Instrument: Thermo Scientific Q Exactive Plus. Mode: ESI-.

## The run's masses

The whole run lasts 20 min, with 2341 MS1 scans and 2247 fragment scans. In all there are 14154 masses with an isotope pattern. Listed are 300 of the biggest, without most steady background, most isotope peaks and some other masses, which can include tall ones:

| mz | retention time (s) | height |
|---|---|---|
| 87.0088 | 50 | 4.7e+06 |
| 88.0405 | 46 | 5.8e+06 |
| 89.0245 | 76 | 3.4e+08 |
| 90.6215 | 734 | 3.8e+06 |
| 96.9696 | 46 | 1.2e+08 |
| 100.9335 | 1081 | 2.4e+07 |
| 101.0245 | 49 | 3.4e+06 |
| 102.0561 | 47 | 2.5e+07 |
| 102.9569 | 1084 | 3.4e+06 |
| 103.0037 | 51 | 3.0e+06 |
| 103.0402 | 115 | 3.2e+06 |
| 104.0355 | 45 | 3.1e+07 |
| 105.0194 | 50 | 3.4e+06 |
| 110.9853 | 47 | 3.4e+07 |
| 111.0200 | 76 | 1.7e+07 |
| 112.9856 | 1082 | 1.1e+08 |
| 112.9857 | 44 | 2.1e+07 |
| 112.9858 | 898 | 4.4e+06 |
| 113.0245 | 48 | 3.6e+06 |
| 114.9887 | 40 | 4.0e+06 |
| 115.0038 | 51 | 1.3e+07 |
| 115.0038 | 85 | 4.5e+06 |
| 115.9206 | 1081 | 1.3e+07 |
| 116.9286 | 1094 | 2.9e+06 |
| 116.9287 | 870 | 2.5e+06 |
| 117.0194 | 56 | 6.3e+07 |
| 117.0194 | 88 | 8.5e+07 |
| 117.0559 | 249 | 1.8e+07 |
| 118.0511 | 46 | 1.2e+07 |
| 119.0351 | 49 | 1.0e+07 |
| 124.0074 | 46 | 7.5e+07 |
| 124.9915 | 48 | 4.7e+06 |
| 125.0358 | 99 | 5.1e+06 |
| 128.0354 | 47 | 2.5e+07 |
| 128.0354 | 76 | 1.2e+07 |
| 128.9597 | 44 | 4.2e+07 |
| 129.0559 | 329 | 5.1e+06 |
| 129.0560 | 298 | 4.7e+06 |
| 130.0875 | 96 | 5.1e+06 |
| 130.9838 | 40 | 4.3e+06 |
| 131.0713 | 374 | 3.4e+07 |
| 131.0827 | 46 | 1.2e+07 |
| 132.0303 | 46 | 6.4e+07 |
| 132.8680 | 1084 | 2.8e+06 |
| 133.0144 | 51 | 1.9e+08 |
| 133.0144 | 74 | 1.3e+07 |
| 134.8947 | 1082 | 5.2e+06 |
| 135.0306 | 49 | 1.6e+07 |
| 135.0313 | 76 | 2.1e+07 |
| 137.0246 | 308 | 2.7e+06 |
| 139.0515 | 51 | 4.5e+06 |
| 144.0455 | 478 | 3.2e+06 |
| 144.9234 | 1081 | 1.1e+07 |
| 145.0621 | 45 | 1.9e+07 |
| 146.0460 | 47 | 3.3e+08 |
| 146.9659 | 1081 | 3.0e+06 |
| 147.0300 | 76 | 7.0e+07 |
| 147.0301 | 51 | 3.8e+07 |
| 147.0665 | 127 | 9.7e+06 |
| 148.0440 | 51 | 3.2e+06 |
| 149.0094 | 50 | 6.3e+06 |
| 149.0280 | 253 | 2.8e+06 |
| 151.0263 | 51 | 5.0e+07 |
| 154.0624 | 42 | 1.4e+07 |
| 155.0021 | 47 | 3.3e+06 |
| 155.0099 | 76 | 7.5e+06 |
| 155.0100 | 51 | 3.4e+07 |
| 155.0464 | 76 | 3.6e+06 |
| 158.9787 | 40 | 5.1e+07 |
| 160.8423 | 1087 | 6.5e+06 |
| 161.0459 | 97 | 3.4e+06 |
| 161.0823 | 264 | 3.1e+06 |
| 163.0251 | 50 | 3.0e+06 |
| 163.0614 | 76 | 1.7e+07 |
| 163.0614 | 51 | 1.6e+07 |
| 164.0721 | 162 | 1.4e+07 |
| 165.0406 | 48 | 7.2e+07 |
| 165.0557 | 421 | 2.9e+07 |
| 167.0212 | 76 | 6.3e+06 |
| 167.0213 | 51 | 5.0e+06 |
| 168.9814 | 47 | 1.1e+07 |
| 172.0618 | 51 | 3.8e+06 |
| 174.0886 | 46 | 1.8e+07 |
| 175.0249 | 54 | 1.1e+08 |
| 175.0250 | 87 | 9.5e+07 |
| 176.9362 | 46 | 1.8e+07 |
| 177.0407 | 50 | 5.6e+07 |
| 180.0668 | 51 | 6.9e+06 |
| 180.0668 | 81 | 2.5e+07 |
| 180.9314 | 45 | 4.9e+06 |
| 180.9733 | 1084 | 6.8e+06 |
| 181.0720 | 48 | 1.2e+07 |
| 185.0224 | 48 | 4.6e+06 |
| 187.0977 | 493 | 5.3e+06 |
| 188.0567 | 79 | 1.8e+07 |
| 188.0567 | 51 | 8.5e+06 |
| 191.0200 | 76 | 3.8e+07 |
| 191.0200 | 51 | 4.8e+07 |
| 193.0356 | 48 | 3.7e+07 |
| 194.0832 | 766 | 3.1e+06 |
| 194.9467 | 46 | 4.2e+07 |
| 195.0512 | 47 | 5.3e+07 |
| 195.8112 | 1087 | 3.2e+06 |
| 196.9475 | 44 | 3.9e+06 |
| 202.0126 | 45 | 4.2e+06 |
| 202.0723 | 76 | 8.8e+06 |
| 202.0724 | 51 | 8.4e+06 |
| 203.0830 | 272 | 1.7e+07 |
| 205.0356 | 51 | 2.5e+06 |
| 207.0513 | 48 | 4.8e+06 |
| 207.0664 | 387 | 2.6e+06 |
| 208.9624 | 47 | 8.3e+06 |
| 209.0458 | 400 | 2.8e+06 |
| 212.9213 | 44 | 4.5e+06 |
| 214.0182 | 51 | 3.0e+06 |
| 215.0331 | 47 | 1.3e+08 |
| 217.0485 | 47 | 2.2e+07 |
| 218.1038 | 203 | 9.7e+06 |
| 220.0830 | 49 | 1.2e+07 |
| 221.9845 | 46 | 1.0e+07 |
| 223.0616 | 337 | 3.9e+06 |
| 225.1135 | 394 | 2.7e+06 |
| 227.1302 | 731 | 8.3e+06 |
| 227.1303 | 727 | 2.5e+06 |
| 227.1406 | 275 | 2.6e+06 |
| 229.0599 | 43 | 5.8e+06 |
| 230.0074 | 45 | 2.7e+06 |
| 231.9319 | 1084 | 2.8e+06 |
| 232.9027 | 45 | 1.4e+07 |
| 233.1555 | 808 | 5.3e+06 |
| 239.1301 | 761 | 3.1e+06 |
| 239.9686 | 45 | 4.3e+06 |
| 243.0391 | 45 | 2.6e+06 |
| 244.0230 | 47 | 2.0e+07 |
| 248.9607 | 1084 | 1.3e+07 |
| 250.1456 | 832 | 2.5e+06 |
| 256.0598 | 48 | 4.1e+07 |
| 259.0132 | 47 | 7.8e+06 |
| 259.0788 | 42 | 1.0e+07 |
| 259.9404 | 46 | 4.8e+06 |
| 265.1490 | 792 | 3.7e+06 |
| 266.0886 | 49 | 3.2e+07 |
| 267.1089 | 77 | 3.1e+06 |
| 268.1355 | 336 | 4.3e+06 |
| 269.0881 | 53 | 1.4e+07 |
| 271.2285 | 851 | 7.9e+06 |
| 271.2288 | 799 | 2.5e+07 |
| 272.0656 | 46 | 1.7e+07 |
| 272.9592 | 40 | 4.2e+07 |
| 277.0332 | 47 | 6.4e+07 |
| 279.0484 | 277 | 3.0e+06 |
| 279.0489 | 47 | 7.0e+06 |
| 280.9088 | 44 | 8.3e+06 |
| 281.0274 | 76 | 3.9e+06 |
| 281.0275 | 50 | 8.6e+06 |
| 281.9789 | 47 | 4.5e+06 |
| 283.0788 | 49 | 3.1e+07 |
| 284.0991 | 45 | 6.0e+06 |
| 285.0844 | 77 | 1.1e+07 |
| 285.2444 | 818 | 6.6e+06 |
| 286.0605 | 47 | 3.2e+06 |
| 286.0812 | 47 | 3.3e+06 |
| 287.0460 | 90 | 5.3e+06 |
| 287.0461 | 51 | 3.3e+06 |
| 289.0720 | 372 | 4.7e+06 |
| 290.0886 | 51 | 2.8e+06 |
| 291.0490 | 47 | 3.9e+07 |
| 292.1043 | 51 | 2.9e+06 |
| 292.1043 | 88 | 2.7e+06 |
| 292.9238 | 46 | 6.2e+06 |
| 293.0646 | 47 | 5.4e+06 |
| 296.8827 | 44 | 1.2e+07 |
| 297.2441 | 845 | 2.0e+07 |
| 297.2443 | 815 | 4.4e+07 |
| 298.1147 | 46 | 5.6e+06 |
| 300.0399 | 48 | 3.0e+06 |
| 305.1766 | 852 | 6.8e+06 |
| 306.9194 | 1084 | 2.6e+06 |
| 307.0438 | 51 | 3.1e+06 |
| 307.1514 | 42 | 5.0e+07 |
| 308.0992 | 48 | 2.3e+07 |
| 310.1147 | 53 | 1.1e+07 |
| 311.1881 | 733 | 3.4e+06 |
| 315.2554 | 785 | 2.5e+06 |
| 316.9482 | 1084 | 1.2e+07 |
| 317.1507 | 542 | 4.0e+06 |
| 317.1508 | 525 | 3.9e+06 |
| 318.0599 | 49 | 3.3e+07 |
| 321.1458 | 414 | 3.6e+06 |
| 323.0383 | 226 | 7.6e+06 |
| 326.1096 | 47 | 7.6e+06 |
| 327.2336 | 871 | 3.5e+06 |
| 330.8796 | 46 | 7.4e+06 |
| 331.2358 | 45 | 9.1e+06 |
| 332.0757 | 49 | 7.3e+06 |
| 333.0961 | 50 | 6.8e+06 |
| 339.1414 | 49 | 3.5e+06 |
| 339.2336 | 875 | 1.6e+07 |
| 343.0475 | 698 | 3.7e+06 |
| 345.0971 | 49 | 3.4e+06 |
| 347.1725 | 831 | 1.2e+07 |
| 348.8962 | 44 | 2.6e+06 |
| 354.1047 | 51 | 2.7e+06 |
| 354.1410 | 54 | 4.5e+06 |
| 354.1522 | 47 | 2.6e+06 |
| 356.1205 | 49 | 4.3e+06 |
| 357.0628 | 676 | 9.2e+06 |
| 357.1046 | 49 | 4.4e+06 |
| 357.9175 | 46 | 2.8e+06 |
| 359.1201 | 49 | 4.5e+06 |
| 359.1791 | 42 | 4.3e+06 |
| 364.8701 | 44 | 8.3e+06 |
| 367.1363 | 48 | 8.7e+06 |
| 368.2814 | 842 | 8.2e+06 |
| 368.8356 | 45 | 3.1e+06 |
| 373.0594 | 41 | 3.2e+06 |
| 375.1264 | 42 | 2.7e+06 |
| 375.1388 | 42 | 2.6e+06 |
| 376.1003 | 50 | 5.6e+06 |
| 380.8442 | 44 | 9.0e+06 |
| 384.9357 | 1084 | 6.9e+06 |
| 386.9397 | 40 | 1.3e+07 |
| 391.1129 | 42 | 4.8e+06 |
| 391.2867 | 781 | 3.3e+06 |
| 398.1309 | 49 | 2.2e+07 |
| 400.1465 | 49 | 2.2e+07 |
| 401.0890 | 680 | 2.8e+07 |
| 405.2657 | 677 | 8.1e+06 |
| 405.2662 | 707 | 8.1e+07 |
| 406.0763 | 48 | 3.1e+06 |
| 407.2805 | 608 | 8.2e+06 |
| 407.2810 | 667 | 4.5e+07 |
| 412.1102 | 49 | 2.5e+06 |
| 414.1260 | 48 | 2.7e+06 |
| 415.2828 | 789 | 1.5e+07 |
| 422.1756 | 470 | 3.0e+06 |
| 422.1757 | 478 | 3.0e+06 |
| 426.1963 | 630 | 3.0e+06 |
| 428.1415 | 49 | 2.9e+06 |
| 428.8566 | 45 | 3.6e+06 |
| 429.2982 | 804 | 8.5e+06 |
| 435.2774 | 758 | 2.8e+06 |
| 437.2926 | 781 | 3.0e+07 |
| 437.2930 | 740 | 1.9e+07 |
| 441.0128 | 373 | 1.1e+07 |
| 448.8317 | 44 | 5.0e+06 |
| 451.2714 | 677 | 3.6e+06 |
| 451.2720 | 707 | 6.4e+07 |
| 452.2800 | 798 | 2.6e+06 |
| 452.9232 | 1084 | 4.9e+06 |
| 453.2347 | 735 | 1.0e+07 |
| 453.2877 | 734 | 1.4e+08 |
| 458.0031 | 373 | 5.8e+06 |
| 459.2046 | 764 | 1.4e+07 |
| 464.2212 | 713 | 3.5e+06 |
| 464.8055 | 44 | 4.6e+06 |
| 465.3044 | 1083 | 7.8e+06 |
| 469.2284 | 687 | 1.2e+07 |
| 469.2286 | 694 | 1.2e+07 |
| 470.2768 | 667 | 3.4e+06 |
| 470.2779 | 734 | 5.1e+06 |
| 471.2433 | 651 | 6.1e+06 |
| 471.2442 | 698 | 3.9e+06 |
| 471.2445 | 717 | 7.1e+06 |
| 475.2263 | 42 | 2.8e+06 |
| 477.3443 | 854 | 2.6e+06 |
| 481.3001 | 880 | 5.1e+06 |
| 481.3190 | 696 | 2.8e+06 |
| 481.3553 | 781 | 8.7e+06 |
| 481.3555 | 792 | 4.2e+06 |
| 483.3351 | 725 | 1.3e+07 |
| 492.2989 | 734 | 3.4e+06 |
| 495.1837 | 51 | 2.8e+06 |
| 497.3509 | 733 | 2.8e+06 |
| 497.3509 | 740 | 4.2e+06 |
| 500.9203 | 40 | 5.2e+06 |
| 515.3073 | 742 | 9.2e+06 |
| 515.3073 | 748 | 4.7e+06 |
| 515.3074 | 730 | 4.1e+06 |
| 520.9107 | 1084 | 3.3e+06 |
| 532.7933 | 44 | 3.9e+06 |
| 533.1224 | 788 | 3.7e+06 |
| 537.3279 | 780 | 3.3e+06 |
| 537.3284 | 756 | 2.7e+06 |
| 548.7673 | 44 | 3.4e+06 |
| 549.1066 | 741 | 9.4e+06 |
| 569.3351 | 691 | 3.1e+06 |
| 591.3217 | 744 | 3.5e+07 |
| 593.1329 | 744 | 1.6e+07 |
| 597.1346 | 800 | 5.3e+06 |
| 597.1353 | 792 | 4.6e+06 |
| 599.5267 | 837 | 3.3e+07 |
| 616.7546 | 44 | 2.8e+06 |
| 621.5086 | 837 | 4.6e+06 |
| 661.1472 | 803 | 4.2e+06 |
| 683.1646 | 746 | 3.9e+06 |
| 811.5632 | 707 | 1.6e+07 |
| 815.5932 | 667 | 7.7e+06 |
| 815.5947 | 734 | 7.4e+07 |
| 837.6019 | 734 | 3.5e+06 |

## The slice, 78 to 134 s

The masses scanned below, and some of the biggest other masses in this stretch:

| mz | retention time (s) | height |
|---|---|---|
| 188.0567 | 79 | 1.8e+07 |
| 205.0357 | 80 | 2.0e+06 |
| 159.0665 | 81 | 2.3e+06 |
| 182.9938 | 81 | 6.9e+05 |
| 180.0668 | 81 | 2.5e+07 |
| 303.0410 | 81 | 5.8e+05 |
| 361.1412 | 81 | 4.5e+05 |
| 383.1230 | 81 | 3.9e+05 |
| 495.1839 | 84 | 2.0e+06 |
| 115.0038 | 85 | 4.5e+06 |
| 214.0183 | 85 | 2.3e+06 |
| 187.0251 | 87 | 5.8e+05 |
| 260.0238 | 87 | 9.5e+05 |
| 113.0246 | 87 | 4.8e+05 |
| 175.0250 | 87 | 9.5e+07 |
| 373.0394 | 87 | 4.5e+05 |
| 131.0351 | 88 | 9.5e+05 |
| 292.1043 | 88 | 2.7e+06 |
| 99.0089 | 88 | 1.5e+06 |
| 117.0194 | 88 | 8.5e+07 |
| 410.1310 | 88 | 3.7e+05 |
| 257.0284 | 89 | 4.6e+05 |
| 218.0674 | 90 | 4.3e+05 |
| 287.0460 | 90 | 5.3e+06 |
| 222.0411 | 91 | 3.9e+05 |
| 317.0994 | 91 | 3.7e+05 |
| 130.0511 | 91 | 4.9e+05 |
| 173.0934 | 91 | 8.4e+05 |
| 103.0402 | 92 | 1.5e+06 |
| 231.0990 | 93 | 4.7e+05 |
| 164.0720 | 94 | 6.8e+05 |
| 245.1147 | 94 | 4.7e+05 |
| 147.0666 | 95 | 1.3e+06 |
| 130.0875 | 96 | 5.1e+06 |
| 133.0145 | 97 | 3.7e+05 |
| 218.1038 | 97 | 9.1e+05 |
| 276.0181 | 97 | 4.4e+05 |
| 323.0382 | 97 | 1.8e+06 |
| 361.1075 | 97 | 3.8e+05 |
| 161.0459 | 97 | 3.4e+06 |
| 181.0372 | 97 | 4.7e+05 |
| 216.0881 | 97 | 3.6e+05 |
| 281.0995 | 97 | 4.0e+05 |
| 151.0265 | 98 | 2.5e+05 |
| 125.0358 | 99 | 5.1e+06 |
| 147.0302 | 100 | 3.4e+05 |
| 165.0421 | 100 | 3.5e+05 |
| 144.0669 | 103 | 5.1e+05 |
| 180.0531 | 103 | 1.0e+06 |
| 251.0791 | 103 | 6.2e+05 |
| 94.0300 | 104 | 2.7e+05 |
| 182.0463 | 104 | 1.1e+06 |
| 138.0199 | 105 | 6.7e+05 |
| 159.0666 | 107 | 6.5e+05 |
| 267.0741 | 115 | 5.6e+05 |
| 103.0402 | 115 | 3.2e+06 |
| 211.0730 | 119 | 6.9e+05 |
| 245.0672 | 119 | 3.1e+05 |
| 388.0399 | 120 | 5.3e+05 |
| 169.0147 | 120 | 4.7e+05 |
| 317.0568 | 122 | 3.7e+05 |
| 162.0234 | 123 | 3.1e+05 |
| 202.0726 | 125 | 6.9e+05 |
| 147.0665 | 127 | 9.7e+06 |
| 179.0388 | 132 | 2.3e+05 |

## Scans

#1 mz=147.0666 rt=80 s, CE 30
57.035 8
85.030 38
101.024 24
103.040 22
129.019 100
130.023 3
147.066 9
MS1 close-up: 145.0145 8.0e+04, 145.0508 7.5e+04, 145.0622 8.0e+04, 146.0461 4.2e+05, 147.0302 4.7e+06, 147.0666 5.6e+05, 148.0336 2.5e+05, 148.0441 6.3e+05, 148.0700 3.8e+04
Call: The ion is C6H11O4-. The spectrum may be mixed.

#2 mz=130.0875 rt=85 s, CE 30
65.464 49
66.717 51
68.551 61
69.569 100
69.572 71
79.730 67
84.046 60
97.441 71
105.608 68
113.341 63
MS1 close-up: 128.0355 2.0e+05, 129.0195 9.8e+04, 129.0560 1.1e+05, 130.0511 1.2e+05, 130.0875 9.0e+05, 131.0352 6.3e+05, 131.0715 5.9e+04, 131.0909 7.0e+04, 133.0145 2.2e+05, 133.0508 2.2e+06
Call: Tentative composition C6H12NO2-. Possibly formed in the source. Much of the strong signal is not assigned to this ion.

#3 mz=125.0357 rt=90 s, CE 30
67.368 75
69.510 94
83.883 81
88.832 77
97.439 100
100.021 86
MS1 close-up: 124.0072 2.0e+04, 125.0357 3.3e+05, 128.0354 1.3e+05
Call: Tentative composition C5H5N2O2-. This scan alone may not settle the call. Much of the strong signal is not assigned to this ion.

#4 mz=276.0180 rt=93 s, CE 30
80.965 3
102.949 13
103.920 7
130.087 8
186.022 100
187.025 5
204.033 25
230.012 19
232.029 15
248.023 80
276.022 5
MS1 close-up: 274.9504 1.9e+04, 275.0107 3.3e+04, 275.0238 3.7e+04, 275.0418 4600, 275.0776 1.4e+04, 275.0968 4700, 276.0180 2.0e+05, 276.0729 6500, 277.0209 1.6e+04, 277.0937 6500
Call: Tentative composition C9H10NO7S-.
Peak formulas, by exact mass: 248.023 C8H10NO6S-; 232.029 C8H10NO5S-; 230.012 C8H8NO5S-; 204.033 C7H10NO4S-; 186.022 C7H8NO3S-

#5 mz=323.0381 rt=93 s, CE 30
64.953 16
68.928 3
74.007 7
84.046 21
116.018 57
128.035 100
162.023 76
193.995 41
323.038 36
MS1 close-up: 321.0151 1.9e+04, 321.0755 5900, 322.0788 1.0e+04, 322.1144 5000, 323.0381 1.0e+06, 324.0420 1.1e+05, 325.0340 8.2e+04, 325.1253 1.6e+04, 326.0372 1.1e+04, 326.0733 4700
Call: The ion is C10H15N2O6S2-. Class: Carboxylic acids and derivatives.
Peak formulas, by exact mass: 323.038 C10H15N2O6S2- (precursor); 193.995 C5H8NO3S2-; 162.023 C5H8NO3S-; 128.035 C5H6NO3-; 116.018 C4H6NOS-; 84.046 C4H6NO-; 74.007 C2H4NS-; 64.953 HS2-

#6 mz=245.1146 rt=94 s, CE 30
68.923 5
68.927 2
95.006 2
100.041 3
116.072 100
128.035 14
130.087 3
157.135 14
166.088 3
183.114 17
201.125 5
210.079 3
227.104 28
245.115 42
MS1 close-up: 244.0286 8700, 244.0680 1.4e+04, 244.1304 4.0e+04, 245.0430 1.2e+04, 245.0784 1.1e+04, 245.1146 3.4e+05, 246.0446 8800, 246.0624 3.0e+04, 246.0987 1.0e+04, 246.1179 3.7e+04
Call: Formula C10H18N2O5, ion [M-H]-. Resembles Val-Glu (C(CC(=O)O)C(NC(=O)C(N)C(C)C)C(=O)O) but not peak for peak; possibly an isomer.
Peak formulas, by exact mass: 245.115 C10H17N2O5- (precursor); 227.104 C10H15N2O4-; 201.125 C9H17N2O3-; 183.114 C9H15N2O2-; 157.135 C8H17N2O-; 128.035 C5H6NO3-; 116.072 C5H10NO2-; 100.041 C4H6NO2-

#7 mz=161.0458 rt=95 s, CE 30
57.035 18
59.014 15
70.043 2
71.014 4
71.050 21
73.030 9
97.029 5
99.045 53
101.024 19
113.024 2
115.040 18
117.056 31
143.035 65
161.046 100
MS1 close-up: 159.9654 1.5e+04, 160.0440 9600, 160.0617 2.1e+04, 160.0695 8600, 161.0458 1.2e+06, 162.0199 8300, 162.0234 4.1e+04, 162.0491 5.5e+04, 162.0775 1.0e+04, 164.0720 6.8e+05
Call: The ion is C6H9O5-. Class: Fatty Acyls.
Peak formulas, by exact mass: 161.046 C6H9O5- (precursor); 143.035 C6H7O4-; 117.056 C5H9O3-; 115.040 C5H7O3-; 101.024 C4H5O3-; 99.045 C5H7O2-; 97.029 C5H5O2-; 73.030 C3H5O2-; 71.050 C4H7O-; 71.014 C3H3O2-; 59.014 C2H3O2-; 57.035 C3H5O-

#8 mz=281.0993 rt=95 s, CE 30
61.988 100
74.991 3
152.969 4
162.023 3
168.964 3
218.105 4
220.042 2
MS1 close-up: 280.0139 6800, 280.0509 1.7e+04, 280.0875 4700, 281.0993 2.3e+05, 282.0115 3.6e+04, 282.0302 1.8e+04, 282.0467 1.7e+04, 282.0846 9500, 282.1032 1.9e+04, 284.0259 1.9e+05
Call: Tentative composition C9H17N2O8-.

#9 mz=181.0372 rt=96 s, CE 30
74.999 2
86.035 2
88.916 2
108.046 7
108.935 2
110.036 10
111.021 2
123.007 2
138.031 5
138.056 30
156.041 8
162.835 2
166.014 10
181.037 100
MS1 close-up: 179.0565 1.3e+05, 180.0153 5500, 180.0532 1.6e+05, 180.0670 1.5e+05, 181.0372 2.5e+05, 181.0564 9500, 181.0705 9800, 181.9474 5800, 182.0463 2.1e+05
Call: The ion is C6H5N4O3-.

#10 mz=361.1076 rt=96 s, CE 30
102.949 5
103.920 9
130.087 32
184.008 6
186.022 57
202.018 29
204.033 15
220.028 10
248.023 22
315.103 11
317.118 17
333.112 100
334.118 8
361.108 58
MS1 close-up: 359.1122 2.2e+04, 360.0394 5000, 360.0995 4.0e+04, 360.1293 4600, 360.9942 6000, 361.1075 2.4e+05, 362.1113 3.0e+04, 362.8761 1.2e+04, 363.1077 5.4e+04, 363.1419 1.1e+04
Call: Formula candidates: C14H21N2O7S-, score 0.69; C17H18ClN4O3-, score 0.10. Assuming C14H21N2O7S-: fragments: 333.112 C13H21N2O6S-, 317.118 C13H21N2O5S-, 315.103 C13H19N2O5S-, 248.023 C8H10NO6S-, 220.028 C7H10NO5S-, 204.033 C7H10NO4S-, 202.018 C7H8NO4S-, 184.008 C7H6NO3S-, 130.087 C6H12NO2-. Losses from the precursor: CO to 333.112, CO2 to 317.118.

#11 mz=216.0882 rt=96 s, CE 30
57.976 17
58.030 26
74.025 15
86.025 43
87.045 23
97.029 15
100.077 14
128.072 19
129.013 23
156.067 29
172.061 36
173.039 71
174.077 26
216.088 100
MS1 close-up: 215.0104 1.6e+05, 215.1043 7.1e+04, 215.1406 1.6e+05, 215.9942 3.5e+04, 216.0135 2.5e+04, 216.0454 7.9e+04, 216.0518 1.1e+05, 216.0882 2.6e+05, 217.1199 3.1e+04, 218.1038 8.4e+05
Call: The ion is C9H14NO5-. The spectrum may be mixed.
Peak formulas, by exact mass: 216.088 C9H14NO5- (precursor); 174.077 C7H12NO4-; 172.061 C7H10NO4-; 156.067 C7H10NO3-; 128.072 C6H10NO2-; 100.077 C5H10NO-; 97.029 C5H5O2-; 87.045 C4H7O2-; 86.025 C3H4NO2-; 74.025 C2H4NO2-; 58.030 C2H4NO-

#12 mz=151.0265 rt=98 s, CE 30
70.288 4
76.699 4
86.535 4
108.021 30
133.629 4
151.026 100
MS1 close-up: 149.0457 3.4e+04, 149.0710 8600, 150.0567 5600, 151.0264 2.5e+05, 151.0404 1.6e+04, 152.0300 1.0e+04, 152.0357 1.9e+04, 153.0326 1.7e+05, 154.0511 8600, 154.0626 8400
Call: C5H3N4O2-; most likely C5H4N4O2 as [M-H]-. No structure assigned. This scan alone may not settle the call.
Peak formulas, by exact mass: 151.026 C5H3N4O2- (precursor); 108.021 C4H2N3O-
Ranked candidates for C5H4N4O2 [M-H]-: Oxypurinol, O=c1nc2[nH][nH]cc-2c(=O)[nH]1: 0.43; none of these: 0.57

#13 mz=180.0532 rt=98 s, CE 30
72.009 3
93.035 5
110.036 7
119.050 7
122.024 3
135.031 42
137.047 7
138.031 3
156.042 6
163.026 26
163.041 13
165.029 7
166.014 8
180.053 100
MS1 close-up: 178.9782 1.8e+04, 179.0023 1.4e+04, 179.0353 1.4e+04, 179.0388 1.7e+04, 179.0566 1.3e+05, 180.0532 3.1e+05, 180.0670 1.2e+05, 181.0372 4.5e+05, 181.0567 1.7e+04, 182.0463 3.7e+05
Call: C6H6N5O2-; most likely C6H7N5O2 as [M-H]-. No structure assigned.
Peak formulas, by exact mass: 180.053 C6H6N5O2- (precursor); 138.031 C5H4N3O2-; 137.047 C5H5N4O-; 135.031 C5H3N4O-; 110.036 C4H4N3O-; 72.009 C2H2NO2-
Ranked candidates for C6H7N5O2 [M-H]-: 2-imino-7-methyl-3H-purine-6,8-diol, Cn1c(=O)[nH]c2[nH]c(N)nc(=O)c21: 0.22; 2-amino-9-methyl-1,7-dihydropurine-6,8-dione, Cn1c(=O)[nH]c2c(=O)[nH]c(N)nc21: 0.19; 2-amino-3-methyl-7,9-dihydropurine-6,8-dione, Cn1c(N)nc(=O)c2[nH]c(=O)[nH]c21: 0.08; Cn1c(=O)[nH]c2c(N)[nH]c(=O)nc21: 0.08; 2-amino-4a,5,7,8-tetrahydropteridine-4,6-dione, NC1=NC(=O)C2NC(=O)CNC2=N1: 0.04; none of these: 0.39

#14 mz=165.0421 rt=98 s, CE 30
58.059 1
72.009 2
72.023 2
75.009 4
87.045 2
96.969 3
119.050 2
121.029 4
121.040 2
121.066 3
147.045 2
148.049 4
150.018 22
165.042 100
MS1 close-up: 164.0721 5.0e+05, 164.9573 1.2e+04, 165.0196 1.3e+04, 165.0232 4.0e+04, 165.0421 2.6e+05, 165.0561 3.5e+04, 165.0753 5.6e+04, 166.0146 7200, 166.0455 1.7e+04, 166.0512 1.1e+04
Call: The ion is C6H5N4O2-.
Peak formulas, by exact mass: 165.042 C6H5N4O2- (precursor); 72.009 C2H2NO2-

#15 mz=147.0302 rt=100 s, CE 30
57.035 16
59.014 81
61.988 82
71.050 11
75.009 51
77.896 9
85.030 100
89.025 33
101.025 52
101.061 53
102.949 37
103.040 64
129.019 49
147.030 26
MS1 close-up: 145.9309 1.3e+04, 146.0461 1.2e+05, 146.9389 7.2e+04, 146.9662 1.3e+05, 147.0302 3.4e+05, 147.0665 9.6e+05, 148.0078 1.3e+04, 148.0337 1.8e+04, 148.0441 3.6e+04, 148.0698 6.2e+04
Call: The ion is C5H7O5-.
Peak formulas, by exact mass: 147.030 C5H7O5- (precursor); 129.019 C5H5O4-; 103.040 C4H7O3-; 101.025 C4H5O3-; 89.025 C3H5O3-; 85.030 C4H5O2-; 75.009 C2H3O3-; 59.014 C2H3O2-; 57.035 C3H5O-

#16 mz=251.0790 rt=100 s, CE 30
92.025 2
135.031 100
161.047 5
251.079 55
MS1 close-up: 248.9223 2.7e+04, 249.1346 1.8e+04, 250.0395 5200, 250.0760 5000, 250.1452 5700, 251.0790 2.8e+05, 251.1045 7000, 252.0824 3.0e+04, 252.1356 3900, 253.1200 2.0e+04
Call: The ion is C10H11N4O4-.
Peak formulas, by exact mass: 251.079 C10H11N4O4- (precursor); 161.047 C7H5N4O-; 135.031 C5H3N4O-

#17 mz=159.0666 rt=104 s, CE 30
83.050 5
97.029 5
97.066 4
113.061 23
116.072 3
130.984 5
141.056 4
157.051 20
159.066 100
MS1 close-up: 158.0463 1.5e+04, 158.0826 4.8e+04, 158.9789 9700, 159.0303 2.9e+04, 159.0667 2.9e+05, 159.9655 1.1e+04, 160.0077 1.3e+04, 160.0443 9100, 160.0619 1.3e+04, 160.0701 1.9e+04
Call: The ion is C7H11O4-.
Peak formulas, by exact mass: 159.066 C7H11O4- (precursor); 141.056 C7H9O3-; 113.061 C6H9O2-; 97.066 C6H9O-; 97.029 C5H5O2-; 83.050 C5H7O-

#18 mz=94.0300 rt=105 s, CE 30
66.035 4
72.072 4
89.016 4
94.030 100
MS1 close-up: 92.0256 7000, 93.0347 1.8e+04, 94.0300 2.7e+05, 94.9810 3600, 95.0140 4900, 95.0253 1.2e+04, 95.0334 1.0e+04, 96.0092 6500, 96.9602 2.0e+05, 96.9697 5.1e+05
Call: C5H4NO-; most likely C5H5NO as [M-H]-. No structure assigned.

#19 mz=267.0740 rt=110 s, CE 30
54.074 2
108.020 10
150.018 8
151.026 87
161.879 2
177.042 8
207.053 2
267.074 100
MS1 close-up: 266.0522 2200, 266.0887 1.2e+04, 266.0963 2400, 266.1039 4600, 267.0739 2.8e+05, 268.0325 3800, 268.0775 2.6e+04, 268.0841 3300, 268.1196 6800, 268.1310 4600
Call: The ion is C10H11N4O5-.
Peak formulas, by exact mass: 267.074 C10H11N4O5- (precursor); 177.042 C7H5N4O2-; 151.026 C5H3N4O2-; 108.020 C4H2N3O-

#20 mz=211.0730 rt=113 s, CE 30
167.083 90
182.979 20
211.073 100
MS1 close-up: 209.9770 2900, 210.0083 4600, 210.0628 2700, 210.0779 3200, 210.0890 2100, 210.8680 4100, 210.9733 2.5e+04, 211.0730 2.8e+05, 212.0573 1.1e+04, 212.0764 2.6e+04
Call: C9H11N2O4-; most likely C9H12N2O4 as [M-H]-. No structure assigned.
Peak formulas, by exact mass: 211.073 C9H11N2O4- (precursor); 167.083 C8H11N2O2-

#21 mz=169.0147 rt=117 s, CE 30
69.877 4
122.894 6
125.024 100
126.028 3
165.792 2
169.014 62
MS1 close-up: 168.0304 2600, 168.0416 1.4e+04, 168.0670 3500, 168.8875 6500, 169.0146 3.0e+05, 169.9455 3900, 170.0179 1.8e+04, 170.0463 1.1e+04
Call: C7H5O5-; most likely C7H6O5 as [M-H]-. No structure assigned.
Peak formulas, by exact mass: 169.014 C7H5O5- (precursor); 125.024 C6H5O3-
Ranked candidates for C7H6O5 [M-H]-: 3,4-dihydroxy-5-oxocyclohexa-1,3-diene-1-carboxylic acid, O=C(O)C1=CC(O)=C(O)C(=O)C1: 0.13; Phloroglucinol carboxylic acid, O=C(O)c1c(O)cc(O)cc1O: 0.03; none of these: 0.84

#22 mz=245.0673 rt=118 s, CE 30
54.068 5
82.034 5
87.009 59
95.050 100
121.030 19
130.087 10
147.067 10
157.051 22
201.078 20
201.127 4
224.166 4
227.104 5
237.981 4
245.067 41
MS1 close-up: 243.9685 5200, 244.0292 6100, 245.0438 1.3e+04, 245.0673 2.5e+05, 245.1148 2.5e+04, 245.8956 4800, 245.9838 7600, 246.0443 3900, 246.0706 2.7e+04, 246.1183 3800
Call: The ion is C10H13O7-.
Peak formulas, by exact mass: 245.067 C10H13O7- (precursor); 201.078 C9H13O5-; 157.051 C7H9O4-; 147.067 C6H11O4-; 121.030 C7H5O2-; 95.050 C6H7O-; 87.009 C3H3O3-

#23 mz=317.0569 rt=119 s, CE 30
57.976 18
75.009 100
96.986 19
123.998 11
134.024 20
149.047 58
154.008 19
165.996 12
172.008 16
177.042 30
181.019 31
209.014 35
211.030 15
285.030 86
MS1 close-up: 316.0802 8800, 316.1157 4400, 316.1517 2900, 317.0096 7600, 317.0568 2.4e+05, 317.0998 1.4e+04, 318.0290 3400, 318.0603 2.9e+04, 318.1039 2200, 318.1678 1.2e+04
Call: Formula C10H14N4O6S ([M-H]-), rings plus double bonds: 6. No structure assigned.
Peak formulas, by exact mass: 285.030 C9H9N4O5S-; 211.030 C7H7N4O2S-; 209.014 C7H5N4O2S-; 181.019 C6H5N4OS-; 177.042 C7H5N4O2-; 172.008 C6H6NO3S-; 154.008 C5H4N3OS-; 149.047 C6H5N4O-; 123.998 C4H2N3S-; 96.986 C3HN2S-; 75.009 C2H3O3-; 57.976 CNS-

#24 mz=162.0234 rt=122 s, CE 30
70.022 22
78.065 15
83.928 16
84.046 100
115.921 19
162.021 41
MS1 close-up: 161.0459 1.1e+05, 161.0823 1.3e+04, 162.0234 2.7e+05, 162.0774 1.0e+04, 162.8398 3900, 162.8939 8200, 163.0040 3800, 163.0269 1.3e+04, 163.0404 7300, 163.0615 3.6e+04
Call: C5H8NO3S-; most likely C5H9NO3S as [M-H]-. No structure assigned.
Peak formulas, by exact mass: 84.046 C4H6NO-

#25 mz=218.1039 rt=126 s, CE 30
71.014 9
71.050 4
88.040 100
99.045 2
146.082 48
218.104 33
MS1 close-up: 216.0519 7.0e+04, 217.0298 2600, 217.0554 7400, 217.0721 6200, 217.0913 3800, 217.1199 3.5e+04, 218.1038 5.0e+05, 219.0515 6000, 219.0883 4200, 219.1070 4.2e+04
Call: Level 2: pantothenic acid | C9H17NO5 | [M-H]- | CC(C)(CO)C(O)C(=O)NCCC(=O)O.
Peak formulas, by exact mass: 218.104 C9H16NO5- (precursor); 146.082 C6H12NO3-; 99.045 C5H7O2-; 88.040 C3H6NO2-; 71.050 C4H7O-; 71.014 C3H3O2-

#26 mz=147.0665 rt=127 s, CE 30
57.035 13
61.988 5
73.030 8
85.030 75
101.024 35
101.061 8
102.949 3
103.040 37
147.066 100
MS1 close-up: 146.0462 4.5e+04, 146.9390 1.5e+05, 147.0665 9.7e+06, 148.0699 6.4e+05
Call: The ion is C6H11O4-.
Peak formulas, by exact mass: 147.066 C6H11O4- (precursor); 103.040 C4H7O3-; 101.061 C5H9O2-; 101.024 C4H5O3-; 85.030 C4H5O2-; 73.030 C3H5O2-; 57.035 C3H5O-

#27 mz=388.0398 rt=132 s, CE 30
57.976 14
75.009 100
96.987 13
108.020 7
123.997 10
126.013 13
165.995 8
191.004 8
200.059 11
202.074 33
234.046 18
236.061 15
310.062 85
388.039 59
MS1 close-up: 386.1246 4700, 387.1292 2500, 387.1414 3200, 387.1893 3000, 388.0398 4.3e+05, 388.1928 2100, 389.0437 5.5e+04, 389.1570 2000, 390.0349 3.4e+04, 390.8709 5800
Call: Unassigned.

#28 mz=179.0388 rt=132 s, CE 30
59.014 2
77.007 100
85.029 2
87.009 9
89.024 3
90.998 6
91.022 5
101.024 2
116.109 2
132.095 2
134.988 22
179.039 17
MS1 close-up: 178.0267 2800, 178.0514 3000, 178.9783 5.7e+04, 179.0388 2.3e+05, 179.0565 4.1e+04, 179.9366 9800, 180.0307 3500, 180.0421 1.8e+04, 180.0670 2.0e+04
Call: C6H11O4S-; most likely C6H12O4S as [M-H]-. No structure assigned.
Peak formulas, by exact mass: 179.039 C6H11O4S- (precursor); 91.022 C3H7OS-; 87.009 C3H3O3-; 77.007 C2H5OS-
Ranked candidates for C6H12O4S [M-H]-: 2-hydroxy-3-(2-hydroxyethylsulfanyl)-2-methylpropanoic acid, CC(O)(CSCCO)C(=O)O: 0.14; 2-hydroxy-4-(2-hydroxyethylsulfanyl)butanoic acid, O=C(O)C(O)CCSCCO: 0.12; O=C(O)C(O)CSCCCO (in silico): 0.05; none of these: 0.69

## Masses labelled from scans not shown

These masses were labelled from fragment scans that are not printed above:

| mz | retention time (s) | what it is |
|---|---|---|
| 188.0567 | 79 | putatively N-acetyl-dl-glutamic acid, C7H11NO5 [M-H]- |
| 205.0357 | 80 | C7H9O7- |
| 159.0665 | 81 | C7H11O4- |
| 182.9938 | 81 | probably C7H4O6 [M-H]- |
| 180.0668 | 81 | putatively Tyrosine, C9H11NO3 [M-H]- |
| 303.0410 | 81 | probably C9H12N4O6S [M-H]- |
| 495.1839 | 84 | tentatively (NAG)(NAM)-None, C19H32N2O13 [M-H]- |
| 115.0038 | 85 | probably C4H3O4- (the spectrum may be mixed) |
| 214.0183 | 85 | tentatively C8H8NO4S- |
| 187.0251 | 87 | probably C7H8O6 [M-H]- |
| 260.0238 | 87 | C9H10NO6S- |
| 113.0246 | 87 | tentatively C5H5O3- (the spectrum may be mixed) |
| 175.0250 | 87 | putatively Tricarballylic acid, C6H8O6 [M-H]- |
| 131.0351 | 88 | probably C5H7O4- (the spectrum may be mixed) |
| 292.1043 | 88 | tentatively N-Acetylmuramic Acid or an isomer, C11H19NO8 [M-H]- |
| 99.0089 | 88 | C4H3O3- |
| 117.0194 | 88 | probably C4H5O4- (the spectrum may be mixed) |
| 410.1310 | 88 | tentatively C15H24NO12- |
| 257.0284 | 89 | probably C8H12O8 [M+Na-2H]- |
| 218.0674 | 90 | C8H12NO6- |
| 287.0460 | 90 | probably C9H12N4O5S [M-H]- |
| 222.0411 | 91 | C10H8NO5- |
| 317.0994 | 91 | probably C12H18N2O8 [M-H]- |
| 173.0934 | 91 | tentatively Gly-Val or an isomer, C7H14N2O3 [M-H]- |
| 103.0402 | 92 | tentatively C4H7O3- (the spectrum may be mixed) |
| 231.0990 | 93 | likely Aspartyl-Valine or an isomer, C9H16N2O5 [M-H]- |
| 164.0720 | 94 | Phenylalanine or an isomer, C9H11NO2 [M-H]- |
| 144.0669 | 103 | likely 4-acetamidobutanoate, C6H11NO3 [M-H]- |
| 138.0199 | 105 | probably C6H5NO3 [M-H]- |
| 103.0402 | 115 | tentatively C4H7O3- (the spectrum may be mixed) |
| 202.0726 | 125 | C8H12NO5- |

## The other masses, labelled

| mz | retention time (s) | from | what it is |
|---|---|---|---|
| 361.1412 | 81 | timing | probably [2M-H]- of the molecule that gives 180.0668 (putatively Tyrosine) |
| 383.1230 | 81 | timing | probably [2M+Na-2H]- of the molecule that gives 180.0668 (putatively Tyrosine) |
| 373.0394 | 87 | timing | probably [2M+Na-2H]- of the molecule that gives 175.0250 (putatively Tricarballylic acid) |
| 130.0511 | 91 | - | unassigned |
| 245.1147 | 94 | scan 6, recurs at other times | tentatively Val-Glu or an isomer, C10H18N2O5 [M-H]- (perhaps background, or a peak's tail) |
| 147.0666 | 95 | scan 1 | probably C6H11O4- (the spectrum may be mixed) |
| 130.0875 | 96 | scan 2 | tentatively C6H12NO2- (the spectrum may be mixed) |
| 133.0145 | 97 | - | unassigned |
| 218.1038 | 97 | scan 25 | putatively pantothenic acid, C9H17NO5 [M-H]- |
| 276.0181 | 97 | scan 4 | tentatively C9H10NO7S- |
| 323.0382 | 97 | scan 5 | C10H15N2O6S2- |
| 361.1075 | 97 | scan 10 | unassigned |
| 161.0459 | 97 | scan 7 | C6H9O5- |
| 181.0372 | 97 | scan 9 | probably C6H5N4O3- |
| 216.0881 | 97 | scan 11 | C9H14NO5- (the spectrum may be mixed) |
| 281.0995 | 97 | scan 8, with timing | probably [M+NO3]- of the molecule that gives 218.1038 (putatively pantothenic acid) |
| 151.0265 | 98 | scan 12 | probably C5H4N4O2 [M-H]- |
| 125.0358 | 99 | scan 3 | tentatively C5H5N2O2- (the spectrum may be mixed) |
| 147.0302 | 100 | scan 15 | C5H7O5- |
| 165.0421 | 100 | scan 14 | C6H5N4O2- |
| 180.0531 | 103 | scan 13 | probably C6H7N5O2 [M-H]- |
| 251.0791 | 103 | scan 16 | C10H11N4O4- |
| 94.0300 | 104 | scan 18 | probably C5H5NO [M-H]- |
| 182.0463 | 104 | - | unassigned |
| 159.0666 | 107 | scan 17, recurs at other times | C7H11O4- (perhaps background, or a peak's tail) |
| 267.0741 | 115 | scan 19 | C10H11N4O5- |
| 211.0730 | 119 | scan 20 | probably C9H12N2O4 [M-H]- |
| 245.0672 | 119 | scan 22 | C10H13O7- |
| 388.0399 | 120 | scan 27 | unassigned |
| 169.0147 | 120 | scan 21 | probably C7H6O5 [M-H]- |
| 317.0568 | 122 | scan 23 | probably C10H14N4O6S [M-H]- |
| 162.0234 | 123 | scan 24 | probably C5H9NO3S [M-H]- |
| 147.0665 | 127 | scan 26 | C6H11O4- |
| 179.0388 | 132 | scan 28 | probably C6H12O4S [M-H]- |

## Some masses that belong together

- At 81 s, 3 masses probably come from one molecule, putatively Tyrosine (C9H11NO3): 180.0668 [M-H]-, 361.1412 [2M-H]- and 383.1230 [2M+Na-2H]-.
- At 87 s, 2 masses probably come from one molecule, putatively Tricarballylic acid (C6H8O6): 175.0250 [M-H]- and 373.0394 [2M+Na-2H]-.
- At 97 s, 2 masses probably come from one molecule, putatively pantothenic acid (C9H17NO5): 218.1038 [M-H]- and 281.0995 [M+NO3]-.